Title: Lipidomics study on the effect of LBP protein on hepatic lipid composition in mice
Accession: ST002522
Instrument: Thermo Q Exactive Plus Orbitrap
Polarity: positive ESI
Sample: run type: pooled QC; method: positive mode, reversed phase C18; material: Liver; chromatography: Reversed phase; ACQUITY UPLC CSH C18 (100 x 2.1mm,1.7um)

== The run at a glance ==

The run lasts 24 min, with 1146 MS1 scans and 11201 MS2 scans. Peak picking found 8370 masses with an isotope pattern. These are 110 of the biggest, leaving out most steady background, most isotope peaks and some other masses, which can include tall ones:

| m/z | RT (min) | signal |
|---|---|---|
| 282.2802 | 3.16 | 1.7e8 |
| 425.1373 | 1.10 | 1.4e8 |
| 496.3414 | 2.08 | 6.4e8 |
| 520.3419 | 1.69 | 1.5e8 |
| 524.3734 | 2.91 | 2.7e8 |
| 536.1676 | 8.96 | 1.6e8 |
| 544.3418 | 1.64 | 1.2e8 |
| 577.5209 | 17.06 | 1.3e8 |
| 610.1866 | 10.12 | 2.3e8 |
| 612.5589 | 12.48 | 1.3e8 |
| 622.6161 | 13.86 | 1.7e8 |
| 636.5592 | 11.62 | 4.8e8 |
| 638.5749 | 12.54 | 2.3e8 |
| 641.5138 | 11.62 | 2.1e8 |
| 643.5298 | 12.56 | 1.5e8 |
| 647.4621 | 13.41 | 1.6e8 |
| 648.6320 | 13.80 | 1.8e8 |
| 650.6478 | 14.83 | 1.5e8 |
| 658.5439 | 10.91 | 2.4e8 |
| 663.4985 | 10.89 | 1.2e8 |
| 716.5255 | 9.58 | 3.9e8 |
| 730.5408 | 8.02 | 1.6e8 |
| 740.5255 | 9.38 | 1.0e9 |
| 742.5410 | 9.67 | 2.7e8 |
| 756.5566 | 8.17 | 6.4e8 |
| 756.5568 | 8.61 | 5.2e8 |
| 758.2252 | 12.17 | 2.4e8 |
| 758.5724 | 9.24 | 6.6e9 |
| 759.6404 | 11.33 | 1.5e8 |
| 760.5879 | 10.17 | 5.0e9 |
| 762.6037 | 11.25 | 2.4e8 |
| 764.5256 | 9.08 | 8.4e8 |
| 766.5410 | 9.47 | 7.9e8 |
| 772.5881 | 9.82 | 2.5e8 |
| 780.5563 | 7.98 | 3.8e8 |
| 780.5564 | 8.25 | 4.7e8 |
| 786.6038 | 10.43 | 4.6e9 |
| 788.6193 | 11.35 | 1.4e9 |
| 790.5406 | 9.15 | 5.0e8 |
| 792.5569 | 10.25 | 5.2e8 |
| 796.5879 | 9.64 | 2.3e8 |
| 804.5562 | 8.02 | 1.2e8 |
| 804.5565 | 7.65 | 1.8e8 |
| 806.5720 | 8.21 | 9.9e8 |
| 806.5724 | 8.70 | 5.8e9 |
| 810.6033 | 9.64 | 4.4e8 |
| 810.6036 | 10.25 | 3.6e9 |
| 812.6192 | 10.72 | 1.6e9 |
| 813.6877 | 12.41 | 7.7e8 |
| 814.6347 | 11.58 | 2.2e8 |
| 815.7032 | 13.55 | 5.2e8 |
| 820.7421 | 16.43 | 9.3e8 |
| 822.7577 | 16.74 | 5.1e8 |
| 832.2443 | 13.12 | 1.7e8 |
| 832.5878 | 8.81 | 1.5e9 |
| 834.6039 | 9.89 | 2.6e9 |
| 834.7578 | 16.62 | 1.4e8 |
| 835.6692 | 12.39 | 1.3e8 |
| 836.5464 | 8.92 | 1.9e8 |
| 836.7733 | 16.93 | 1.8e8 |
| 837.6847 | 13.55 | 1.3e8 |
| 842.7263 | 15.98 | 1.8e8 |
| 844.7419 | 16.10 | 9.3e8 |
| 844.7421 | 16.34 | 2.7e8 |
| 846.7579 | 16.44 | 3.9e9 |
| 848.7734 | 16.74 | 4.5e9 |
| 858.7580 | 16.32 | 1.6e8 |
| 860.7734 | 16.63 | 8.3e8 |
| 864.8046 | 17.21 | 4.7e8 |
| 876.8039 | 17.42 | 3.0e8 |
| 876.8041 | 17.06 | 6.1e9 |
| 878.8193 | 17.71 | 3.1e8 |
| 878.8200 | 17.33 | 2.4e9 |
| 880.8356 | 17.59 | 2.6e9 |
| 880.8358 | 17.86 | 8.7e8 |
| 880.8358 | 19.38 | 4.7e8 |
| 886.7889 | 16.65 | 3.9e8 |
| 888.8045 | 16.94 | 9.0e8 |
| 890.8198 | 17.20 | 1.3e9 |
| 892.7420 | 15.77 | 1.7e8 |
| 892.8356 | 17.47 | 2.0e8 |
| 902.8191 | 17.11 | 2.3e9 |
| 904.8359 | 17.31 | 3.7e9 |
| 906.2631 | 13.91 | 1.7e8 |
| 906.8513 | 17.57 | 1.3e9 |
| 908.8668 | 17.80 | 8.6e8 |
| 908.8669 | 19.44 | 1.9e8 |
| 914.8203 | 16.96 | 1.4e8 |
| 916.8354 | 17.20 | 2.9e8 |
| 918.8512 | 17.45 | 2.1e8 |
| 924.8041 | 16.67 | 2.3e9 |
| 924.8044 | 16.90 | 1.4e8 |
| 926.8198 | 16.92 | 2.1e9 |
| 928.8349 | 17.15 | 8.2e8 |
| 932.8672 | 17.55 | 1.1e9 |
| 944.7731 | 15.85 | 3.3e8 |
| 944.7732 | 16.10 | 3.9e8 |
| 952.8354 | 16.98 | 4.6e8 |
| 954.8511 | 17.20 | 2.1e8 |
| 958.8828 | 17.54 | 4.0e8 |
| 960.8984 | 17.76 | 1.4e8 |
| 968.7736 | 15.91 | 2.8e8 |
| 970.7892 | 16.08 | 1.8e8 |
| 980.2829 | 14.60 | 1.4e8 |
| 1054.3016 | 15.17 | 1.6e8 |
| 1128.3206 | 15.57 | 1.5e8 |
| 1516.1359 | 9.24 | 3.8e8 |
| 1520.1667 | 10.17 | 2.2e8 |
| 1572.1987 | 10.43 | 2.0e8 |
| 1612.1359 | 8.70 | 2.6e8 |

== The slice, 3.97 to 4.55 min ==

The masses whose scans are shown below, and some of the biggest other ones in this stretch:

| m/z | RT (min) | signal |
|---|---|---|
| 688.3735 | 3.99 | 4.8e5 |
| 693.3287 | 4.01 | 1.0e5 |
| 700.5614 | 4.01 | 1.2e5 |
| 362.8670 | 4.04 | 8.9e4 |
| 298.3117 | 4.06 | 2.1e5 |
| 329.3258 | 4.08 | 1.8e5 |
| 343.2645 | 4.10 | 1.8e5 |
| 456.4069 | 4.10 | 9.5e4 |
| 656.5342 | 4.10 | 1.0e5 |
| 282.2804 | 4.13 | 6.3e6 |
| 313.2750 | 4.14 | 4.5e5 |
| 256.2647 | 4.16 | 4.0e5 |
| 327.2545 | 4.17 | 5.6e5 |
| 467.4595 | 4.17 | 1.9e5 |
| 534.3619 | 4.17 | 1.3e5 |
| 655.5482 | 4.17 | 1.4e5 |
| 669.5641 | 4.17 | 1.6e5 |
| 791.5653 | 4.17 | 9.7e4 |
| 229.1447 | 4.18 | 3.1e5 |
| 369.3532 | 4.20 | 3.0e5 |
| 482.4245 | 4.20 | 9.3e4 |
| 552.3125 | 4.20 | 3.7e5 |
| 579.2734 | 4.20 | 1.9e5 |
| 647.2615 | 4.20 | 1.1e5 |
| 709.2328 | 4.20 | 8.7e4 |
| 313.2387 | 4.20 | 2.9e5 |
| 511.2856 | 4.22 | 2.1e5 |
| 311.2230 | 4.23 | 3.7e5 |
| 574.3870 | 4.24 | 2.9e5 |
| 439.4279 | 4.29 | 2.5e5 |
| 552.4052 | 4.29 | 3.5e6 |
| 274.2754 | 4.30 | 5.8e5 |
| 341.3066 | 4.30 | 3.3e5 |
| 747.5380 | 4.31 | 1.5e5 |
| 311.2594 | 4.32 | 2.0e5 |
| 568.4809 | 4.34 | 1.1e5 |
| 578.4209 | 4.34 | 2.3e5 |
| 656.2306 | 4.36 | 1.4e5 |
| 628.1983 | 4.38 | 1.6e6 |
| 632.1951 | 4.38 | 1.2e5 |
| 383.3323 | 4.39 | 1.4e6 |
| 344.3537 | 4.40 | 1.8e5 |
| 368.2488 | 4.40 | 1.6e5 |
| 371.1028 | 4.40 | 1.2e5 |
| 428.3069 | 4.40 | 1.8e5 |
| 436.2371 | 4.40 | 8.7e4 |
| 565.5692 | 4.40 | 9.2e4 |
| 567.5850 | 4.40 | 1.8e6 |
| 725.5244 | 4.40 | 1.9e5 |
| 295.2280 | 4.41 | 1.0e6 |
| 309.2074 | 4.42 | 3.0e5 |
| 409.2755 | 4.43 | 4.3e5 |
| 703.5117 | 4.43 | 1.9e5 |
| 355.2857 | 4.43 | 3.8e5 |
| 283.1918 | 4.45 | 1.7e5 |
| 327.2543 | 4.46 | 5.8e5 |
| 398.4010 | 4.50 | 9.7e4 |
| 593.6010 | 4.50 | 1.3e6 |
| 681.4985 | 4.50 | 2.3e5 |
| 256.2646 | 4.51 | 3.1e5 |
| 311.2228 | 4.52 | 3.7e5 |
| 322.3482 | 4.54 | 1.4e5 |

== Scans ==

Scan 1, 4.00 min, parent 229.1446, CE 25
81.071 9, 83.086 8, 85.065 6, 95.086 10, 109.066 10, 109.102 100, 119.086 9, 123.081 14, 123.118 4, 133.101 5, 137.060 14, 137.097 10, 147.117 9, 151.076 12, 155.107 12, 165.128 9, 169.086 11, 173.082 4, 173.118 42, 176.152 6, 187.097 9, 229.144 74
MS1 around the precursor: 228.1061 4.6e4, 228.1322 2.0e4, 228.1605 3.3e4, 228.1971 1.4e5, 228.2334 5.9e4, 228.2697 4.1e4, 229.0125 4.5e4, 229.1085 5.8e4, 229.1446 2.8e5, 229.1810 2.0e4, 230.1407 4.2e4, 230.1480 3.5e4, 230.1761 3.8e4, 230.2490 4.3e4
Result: Small ions: 123.081 C8H11O+, 109.102 C8H13+, 109.066 C7H9O+, 95.086 C7H11+, 85.065 C5H9O+, 83.086 C6H11+, 81.071 C6H9+.

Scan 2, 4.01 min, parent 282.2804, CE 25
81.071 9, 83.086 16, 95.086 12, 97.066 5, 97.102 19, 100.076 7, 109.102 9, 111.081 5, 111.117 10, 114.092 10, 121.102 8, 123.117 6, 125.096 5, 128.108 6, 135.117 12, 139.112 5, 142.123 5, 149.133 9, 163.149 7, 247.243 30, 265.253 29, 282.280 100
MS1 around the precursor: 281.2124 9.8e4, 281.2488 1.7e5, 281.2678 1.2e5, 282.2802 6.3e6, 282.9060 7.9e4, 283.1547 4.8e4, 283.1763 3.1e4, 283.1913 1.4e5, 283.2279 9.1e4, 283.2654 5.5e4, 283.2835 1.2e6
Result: Ion formula C18H36NO+; adduct and structure open. Estimated probability 1.00. Class: Fatty Acyls.
Fragment ions: 81.071 = C6H9+; 83.086 = C6H11+; 95.086 = C7H11+; 97.066 = C6H9O+; 97.102 = C7H13+; 100.076 = C5H10NO+; 109.102 = C8H13+; 111.081 = C7H11O+; 111.117 = C8H15+; 114.092 = C6H12NO+; 121.102 = C9H13+; 123.117 = C9H15+; 125.096 = C8H13O+; 128.108 = C7H14NO+; 135.117 = C10H15+; 139.112 = C9H15O+; 142.123 = C8H16NO+; 149.133 = C11H17+; 282.280 = C18H36NO+ (precursor)

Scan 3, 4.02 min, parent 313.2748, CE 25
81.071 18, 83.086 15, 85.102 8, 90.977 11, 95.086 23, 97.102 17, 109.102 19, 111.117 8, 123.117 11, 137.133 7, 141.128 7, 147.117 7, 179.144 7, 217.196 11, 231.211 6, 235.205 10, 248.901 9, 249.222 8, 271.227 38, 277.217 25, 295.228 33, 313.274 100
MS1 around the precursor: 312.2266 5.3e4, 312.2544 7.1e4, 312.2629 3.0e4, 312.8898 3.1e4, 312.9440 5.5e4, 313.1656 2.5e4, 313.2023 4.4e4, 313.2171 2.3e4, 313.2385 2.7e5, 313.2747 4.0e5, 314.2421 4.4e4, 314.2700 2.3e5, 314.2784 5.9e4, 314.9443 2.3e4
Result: Small ions: 123.117 C9H15+, 111.117 C8H15+, 109.102 C8H13+, 97.102 C7H13+, 95.086 C7H11+, 85.102 C6H13+, 83.086 C6H11+, 81.071 C6H9+. The spectrum may be mixed.

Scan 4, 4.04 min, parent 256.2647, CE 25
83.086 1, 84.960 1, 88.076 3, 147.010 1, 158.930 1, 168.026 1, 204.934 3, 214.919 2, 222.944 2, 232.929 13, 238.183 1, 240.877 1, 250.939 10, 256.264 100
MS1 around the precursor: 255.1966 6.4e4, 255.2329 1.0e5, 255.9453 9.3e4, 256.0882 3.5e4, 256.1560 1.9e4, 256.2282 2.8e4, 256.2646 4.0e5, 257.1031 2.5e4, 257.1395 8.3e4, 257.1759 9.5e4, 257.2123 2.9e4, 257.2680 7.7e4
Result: Likely inorganic or metal-containing ion. Estimated probability 0.80.

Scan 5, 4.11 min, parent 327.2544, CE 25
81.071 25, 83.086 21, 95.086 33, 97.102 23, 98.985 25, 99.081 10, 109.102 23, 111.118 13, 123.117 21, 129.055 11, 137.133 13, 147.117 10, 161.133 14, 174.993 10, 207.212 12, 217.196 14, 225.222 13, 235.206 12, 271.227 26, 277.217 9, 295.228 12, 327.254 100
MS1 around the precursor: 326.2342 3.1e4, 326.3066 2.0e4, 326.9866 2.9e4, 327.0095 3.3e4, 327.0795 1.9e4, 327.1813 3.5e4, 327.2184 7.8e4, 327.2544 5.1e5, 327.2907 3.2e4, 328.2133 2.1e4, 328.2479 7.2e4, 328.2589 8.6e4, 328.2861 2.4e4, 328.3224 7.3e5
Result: Ion formula C19H35O4+; adduct and structure open. A better scan would help confirm this. Estimated probability 0.95.
Fragment ions: 81.071 = C6H9+; 83.086 = C6H11+; 95.086 = C7H11+; 97.102 = C7H13+; 99.081 = C6H11O+; 109.102 = C8H13+; 111.118 = C8H15+; 123.117 = C9H15+; 129.055 = C6H9O3+; 137.133 = C10H17+; 147.117 = C11H15+; 161.133 = C12H17+; 207.212 = C15H27+; 217.196 = C16H25+; 295.228 = C18H31O3+ (loss of CH4O); 327.254 = C19H35O4+ (precursor)

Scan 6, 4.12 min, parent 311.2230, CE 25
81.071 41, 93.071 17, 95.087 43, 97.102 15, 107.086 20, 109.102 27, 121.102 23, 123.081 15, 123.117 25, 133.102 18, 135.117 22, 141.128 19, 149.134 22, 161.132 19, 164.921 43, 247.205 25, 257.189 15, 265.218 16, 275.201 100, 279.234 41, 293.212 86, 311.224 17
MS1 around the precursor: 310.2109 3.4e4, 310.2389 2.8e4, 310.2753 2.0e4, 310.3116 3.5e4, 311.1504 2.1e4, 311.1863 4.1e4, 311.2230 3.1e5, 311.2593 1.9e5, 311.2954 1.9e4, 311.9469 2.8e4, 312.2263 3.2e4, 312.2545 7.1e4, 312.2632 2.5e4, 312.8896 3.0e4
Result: Ion formula C18H31O4+; adduct and structure open. Estimated probability 1.00.
Fragment ions: 81.071 = C6H9+; 93.071 = C7H9+; 95.087 = C7H11+; 97.102 = C7H13+; 107.086 = C8H11+; 109.102 = C8H13+; 121.102 = C9H13+; 123.081 = C8H11O+; 123.117 = C9H15+; 133.102 = C10H13+; 135.117 = C10H15+; 141.128 = C9H17O+; 149.134 = C11H17+; 265.218 = C17H29O2+ (loss of CH2O2); 311.224 = C18H31O4+ (precursor)

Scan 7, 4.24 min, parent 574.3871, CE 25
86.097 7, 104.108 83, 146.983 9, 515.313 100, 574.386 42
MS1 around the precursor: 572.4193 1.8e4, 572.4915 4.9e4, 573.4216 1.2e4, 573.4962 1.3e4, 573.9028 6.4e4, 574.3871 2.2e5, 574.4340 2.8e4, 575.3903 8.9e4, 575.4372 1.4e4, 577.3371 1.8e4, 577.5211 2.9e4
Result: C28H58NNaO7P+; most likely C28H58NO7P as [M+Na]+. No structure assigned. Estimated probability 0.98. Class: Glycerophospholipids.
Fragment ions: 86.097 = C5H12N+; 104.108 = C5H14NO+; 146.983 = C2H5NaO4P+; 515.313 = C25H49NaO7P+ (loss of C3H9N); 574.386 = C28H58NNaO7P+ (precursor)

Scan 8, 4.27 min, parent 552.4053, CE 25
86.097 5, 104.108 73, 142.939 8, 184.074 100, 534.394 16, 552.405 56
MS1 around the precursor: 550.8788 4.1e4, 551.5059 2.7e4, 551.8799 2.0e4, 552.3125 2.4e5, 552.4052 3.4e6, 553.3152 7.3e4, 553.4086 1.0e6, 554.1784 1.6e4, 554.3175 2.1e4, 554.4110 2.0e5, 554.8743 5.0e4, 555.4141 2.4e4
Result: Comes out with scan 7, and the two masses fit one molecule, C28H58NO7P, as [M+Na]+ there and [M+H]+ here. lysophosphatidylcholine; LPC 20:0; C28H58NO7P; [M+H]+. Branching and the place of the chain on the backbone are not determined.
Fragment ions: 86.097 = C5H12N+; 104.108 = C5H14NO+; 184.074 = C5H15NO4P+; 534.394 = C28H57NO6P+ (loss of H2O); 552.405 = C28H59NO7P+ (precursor)

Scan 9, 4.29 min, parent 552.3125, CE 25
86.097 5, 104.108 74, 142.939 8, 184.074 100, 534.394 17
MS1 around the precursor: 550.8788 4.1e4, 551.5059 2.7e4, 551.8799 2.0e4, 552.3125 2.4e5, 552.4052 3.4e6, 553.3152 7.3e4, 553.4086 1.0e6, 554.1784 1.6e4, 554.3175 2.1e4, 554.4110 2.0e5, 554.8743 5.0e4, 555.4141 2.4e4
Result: Small ions: 104.108 C5H14NO+, 86.097 C5H12N+. Commonly read as 104.108 (choline), though other structures fit. Formula candidates: C28H46N3O6S+ 0.21. The spectrum may be mixed.

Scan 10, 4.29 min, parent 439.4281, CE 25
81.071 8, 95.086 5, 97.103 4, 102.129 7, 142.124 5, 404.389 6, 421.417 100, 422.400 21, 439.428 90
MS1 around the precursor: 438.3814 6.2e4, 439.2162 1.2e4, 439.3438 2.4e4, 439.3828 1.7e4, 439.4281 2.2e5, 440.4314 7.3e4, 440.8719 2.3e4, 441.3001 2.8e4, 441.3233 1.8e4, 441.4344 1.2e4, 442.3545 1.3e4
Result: Ion formula C27H55N2O2+; adduct and structure open. Estimated probability 0.96.
Fragment ions: 81.071 = C6H9+; 95.086 = C7H11+; 97.103 = C7H13+; 102.129 = C6H16N+; 142.124 = C8H16NO+; 421.417 = C27H53N2O+ (loss of H2O); 439.428 = C27H55N2O2+ (precursor)

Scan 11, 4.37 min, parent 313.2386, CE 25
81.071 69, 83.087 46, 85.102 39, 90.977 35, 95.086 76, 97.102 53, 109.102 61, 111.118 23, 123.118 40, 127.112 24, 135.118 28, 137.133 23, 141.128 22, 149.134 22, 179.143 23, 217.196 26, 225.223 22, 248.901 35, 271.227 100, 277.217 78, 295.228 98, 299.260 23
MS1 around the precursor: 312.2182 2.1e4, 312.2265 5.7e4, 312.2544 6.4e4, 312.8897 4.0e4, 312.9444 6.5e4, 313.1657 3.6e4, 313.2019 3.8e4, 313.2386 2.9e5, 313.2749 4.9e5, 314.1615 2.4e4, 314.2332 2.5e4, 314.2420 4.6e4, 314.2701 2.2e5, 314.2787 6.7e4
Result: Ion formula C18H33O4+; adduct and structure open. Estimated probability 1.00. The spectrum may be mixed.
Fragment ions: 81.071 = C6H9+; 83.087 = C6H11+; 85.102 = C6H13+; 95.086 = C7H11+; 97.102 = C7H13+; 109.102 = C8H13+; 111.118 = C8H15+; 123.118 = C9H15+; 127.112 = C8H15O+; 135.118 = C10H15+; 137.133 = C10H17+; 141.128 = C9H17O+; 149.134 = C11H17+; 217.196 = C16H25+; 225.223 = C15H29O+ (loss of C3H4O3); 295.228 = C18H31O3+ (loss of H2O)

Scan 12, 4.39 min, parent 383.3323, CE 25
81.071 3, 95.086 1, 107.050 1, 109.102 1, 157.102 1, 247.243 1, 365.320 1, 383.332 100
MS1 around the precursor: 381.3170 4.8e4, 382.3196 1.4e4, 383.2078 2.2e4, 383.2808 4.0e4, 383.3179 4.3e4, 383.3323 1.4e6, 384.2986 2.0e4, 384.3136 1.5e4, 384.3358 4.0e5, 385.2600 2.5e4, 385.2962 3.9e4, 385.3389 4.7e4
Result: Tentatively 3,5-cholestadien-7-one, CC(C)CCCC(C)C1CCC2C3C(=O)C=C4C=CCCC4(C)C3CCC12C (C27H42O, [M+H]+). Estimated probability 0.51. Class: Steroids and steroid derivatives.
Ranked candidates: 3,5-cholestadien-7-one, CC(C)CCCC(C)C1CCC2C3C(=O)C=C4C=CCCC4(C)C3CCC12C as [M+H]+: 51%; CC(C)CCCC(C)C1CCC2C3=CC=C4CC(=O)CCC4(C)C3CCC21C as [M+H]+: 13%; 7-Oxocholesterol, CC(C)CCCC(C)C1CCC2C3C(=O)C=C4CC(O)CCC4(C)C3CCC12C as [M+H-H2O]+: 4%; CC(C)CCCC(C)C1CCC2C3C(C=O)=C4C=CCCC4(C)C3CCC12C as [M+H]+: 4%; other: 28%
Fragment ions: 81.071 = C6H9+; 95.086 = C7H11+; 107.050 = C7H7O+; 109.102 = C8H13+; 157.102 = C12H13+; 383.332 = C27H43O+ (precursor)

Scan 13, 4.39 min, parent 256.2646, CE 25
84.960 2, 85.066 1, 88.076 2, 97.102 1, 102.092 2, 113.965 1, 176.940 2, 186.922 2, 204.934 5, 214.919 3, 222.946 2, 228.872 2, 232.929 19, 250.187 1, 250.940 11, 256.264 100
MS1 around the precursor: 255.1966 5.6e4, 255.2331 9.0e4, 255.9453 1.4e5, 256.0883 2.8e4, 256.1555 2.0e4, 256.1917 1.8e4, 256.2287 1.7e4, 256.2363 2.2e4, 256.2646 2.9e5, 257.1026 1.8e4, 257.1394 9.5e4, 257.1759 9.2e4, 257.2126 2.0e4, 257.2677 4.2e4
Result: Likely inorganic or metal-containing ion. Estimated probability 0.80.

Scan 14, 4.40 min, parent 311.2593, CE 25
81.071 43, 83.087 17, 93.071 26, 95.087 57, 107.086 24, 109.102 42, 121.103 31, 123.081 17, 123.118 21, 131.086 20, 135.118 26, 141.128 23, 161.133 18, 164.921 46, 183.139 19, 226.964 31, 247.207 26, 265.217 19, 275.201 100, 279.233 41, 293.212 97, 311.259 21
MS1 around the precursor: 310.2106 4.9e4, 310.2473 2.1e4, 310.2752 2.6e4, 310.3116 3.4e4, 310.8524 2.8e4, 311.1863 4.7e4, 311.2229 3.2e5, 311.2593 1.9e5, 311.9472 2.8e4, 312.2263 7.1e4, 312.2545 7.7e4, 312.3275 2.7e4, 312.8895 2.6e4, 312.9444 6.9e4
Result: Tentative composition C19H35O3+. This spectrum alone may not be enough to confirm it. Estimated probability 0.77. The spectrum may be mixed.
Fragment ions: 81.071 = C6H9+; 83.087 = C6H11+; 93.071 = C7H9+; 95.087 = C7H11+; 107.086 = C8H11+; 109.102 = C8H13+; 121.103 = C9H13+; 123.081 = C8H11O+; 123.118 = C9H15+; 131.086 = C10H11+; 135.118 = C10H15+; 141.128 = C9H17O+; 161.133 = C12H17+; 183.139 = C11H19O2+; 247.207 = C17H27O+; 265.217 = C17H29O2+ (loss of C2H6O); 279.233 = C18H31O2+ (loss of CH4O); 311.259 = C19H35O3+ (precursor)

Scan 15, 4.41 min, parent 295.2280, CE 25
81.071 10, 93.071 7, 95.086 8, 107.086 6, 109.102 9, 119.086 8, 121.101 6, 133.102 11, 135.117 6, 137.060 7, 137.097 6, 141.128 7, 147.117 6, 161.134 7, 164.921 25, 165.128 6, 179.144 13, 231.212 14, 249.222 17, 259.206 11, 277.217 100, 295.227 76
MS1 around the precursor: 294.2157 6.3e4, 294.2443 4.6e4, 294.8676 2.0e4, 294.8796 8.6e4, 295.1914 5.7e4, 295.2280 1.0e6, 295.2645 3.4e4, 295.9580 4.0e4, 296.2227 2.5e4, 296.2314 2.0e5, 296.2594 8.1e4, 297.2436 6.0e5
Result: Ion formula C18H31O3+; adduct and structure open.

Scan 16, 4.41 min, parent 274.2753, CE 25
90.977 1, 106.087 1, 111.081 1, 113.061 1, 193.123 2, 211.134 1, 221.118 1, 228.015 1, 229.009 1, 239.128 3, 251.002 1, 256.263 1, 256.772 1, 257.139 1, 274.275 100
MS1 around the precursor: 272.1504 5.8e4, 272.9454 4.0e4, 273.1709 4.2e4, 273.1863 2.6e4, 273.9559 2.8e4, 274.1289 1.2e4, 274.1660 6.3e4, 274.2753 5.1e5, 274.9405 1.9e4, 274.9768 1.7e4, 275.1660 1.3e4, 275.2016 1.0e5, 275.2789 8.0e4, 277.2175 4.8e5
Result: Tentative composition C16H36NO2+.

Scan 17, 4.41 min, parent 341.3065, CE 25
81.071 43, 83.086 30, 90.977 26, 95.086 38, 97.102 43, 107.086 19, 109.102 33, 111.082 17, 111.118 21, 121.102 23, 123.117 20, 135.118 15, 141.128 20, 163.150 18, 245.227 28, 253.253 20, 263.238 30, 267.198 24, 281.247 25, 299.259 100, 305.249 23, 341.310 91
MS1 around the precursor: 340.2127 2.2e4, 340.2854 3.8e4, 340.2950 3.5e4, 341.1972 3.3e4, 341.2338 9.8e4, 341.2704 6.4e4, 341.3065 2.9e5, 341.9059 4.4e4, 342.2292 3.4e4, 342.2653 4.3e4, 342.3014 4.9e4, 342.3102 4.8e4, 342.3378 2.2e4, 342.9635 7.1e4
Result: C21H41O3+; most likely C21H40O3 as [M+H]+. No structure assigned. Estimated probability 0.82.
Fragment ions: 81.071 = C6H9+; 83.086 = C6H11+; 95.086 = C7H11+; 97.102 = C7H13+; 107.086 = C8H11+; 109.102 = C8H13+; 111.082 = C7H11O+; 111.118 = C8H15+; 121.102 = C9H13+; 123.117 = C9H15+; 135.118 = C10H15+; 141.128 = C9H17O+; 163.150 = C12H19+; 341.310 = C21H41O3+ (precursor)

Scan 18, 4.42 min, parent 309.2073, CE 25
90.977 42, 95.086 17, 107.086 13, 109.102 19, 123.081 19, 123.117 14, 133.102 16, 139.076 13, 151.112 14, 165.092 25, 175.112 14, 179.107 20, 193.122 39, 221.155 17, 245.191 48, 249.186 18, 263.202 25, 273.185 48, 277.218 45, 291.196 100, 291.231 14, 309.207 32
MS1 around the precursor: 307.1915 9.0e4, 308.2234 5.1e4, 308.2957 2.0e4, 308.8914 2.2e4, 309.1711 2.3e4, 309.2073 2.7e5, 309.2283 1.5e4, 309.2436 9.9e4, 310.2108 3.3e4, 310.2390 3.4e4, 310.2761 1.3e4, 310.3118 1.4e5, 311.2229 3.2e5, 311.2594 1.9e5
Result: Ion formula C18H29O4+; adduct and structure open.

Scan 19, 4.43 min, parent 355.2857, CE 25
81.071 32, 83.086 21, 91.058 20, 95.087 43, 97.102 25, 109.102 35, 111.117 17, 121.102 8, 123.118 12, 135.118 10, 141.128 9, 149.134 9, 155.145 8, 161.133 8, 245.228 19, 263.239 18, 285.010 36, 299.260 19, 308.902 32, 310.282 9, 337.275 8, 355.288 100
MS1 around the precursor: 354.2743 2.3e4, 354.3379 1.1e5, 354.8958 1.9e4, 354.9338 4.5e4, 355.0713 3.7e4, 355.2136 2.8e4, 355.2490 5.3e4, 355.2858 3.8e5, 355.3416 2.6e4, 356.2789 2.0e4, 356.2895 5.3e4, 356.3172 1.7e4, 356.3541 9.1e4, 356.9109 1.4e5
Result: Ion formula C21H39O4+; adduct and structure open. Estimated probability 0.99.
Fragment ions: 81.071 = C6H9+; 83.086 = C6H11+; 95.087 = C7H11+; 97.102 = C7H13+; 109.102 = C8H13+; 111.117 = C8H15+; 121.102 = C9H13+; 123.118 = C9H15+; 135.118 = C10H15+; 141.128 = C9H17O+; 149.134 = C11H17+; 155.145 = C10H19O+; 161.133 = C12H17+; 245.228 = C18H29+; 263.239 = C18H31O+ (loss of C3H8O3); 299.260 = C18H35O3+ (loss of C3H4O); 337.275 = C21H37O3+ (loss of H2O); 355.288 = C21H39O4+ (precursor)

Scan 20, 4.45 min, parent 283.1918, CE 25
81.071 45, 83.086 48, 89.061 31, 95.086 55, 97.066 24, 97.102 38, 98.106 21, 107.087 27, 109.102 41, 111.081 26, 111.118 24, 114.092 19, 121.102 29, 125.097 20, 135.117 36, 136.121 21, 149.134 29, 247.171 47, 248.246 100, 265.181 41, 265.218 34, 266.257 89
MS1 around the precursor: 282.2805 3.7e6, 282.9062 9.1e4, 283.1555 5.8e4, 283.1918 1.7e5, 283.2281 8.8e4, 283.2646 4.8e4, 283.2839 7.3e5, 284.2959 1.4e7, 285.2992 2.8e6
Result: Tentative composition C16H27O4+. Estimated probability 0.69. The spectrum may be mixed.
Fragment ions: 81.071 = C6H9+; 83.086 = C6H11+; 95.086 = C7H11+; 97.066 = C6H9O+; 97.102 = C7H13+; 107.087 = C8H11+; 109.102 = C8H13+; 111.081 = C7H11O+; 111.118 = C8H15+; 121.102 = C9H13+; 125.097 = C8H13O+; 135.117 = C10H15+; 149.134 = C11H17+; 247.171 = C16H23O2+ (loss of 2 H2O); 265.181 = C16H25O3+ (loss of H2O)

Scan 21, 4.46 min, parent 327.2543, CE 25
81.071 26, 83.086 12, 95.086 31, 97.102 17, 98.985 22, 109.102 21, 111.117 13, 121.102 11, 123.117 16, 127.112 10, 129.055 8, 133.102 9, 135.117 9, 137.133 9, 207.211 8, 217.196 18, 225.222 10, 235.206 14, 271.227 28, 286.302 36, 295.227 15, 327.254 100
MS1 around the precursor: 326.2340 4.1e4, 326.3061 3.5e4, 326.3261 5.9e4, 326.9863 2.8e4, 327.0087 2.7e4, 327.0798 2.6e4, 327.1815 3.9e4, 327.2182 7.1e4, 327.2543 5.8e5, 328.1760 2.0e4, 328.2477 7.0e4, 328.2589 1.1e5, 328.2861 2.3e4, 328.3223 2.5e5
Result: Ion formula C19H35O4+; adduct and structure open. A better scan would help confirm this. Estimated probability 0.95.
Fragment ions: 81.071 = C6H9+; 83.086 = C6H11+; 95.086 = C7H11+; 97.102 = C7H13+; 109.102 = C8H13+; 111.117 = C8H15+; 121.102 = C9H13+; 123.117 = C9H15+; 127.112 = C8H15O+; 129.055 = C6H9O3+; 133.102 = C10H13+; 135.117 = C10H15+; 137.133 = C10H17+; 327.254 = C19H35O4+ (precursor)

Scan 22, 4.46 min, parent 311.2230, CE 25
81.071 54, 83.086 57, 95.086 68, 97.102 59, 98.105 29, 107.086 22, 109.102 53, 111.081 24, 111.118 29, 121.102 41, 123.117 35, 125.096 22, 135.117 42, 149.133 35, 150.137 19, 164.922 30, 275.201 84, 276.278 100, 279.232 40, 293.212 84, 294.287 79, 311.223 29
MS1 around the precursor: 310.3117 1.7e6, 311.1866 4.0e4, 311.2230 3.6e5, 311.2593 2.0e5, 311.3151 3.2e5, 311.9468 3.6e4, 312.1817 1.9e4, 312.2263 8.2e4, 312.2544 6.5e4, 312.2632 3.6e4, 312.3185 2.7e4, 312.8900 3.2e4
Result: Ion formula C18H31O4+; adduct and structure open. A better scan would help confirm this. Estimated probability 0.98. The spectrum may be mixed.
Fragment ions: 81.071 = C6H9+; 83.086 = C6H11+; 95.086 = C7H11+; 97.102 = C7H13+; 107.086 = C8H11+; 109.102 = C8H13+; 111.081 = C7H11O+; 111.118 = C8H15+; 121.102 = C9H13+; 123.117 = C9H15+; 125.096 = C8H13O+; 135.117 = C10H15+; 149.133 = C11H17+; 311.223 = C18H31O4+ (precursor)

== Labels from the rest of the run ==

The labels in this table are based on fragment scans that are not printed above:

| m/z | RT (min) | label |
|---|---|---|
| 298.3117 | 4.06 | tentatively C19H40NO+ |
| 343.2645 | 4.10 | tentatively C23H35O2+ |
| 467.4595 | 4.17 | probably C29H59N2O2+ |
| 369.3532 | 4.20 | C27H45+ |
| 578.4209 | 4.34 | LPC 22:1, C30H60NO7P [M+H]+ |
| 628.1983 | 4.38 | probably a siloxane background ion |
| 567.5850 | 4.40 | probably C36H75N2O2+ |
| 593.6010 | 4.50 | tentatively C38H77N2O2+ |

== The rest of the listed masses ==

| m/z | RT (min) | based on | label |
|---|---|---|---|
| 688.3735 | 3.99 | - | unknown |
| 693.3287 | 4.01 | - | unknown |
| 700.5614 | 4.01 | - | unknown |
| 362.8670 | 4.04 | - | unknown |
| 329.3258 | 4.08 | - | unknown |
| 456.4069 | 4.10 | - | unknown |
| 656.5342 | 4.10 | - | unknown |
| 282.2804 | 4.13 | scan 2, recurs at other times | C18H36NO+ (perhaps background, or a peak's tail) |
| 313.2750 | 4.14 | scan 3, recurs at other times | unknown (perhaps background, or a peak's tail) |
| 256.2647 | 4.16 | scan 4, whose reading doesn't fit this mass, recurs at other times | unknown (perhaps background, or a peak's tail) |
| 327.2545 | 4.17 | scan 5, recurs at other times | probably C19H35O4+ (perhaps background, or a peak's tail) |
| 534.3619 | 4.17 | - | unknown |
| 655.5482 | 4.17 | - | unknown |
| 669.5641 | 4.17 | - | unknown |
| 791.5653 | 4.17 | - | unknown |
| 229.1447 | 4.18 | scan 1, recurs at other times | unknown (perhaps background, or a peak's tail) |
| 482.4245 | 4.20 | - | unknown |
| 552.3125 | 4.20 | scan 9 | unknown |
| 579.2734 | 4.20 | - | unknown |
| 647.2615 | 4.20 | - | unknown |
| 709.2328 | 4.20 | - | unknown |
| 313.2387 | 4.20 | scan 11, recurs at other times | C18H33O4+ (the spectrum may be mixed) (perhaps background, or a peak's tail) |
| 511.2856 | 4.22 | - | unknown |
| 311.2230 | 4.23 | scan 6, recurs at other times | C18H31O4+ (perhaps background, or a peak's tail) |
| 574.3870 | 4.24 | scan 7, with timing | probably [M+Na]+ of the molecule that gives 552.4052 (LPC 20:0) |
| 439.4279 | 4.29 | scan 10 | C27H55N2O2+ |
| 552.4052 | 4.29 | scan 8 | LPC 20:0, C28H58NO7P [M+H]+ |
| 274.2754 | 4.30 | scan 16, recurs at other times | tentatively C16H36NO2+ (perhaps background, or a peak's tail) |
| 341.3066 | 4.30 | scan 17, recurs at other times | probably C21H40O3 [M+H]+ (perhaps background, or a peak's tail) |
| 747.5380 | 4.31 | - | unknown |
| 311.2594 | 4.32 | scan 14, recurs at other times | tentatively C19H35O3+ (the spectrum may be mixed) (perhaps background, or a peak's tail) |
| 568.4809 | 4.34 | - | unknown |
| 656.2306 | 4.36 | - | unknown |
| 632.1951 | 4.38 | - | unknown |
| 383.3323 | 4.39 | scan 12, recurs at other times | tentatively 3,5-cholestadien-7-one, C27H42O [M+H]+ (perhaps background, or a peak's tail) |
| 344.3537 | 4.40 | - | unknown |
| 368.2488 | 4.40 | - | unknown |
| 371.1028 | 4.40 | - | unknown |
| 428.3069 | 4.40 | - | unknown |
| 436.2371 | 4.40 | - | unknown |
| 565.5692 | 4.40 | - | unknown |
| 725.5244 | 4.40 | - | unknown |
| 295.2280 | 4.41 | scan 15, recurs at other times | probably C18H31O3+ (perhaps background, or a peak's tail) |
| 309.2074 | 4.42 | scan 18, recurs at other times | probably C18H29O4+ (perhaps background, or a peak's tail) |
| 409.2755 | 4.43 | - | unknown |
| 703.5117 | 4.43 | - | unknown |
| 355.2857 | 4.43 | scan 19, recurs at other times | C21H39O4+ (perhaps background, or a peak's tail) |
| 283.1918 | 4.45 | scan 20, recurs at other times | tentatively C16H27O4+ (the spectrum may be mixed) (perhaps background, or a peak's tail) |
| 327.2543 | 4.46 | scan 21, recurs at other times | probably C19H35O4+ (perhaps background, or a peak's tail) |
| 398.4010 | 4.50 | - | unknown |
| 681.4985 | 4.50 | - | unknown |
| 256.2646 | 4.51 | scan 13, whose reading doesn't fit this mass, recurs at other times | unknown (perhaps background, or a peak's tail) |
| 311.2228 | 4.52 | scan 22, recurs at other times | probably C18H31O4+ (the spectrum may be mixed) (perhaps background, or a peak's tail) |
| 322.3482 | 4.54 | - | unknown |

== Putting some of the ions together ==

- At 4.29 min, 2 masses probably come from one molecule, LPC 20:0 (C28H58NO7P): 552.4052 [M+H]+ and 574.3870 [M+Na]+.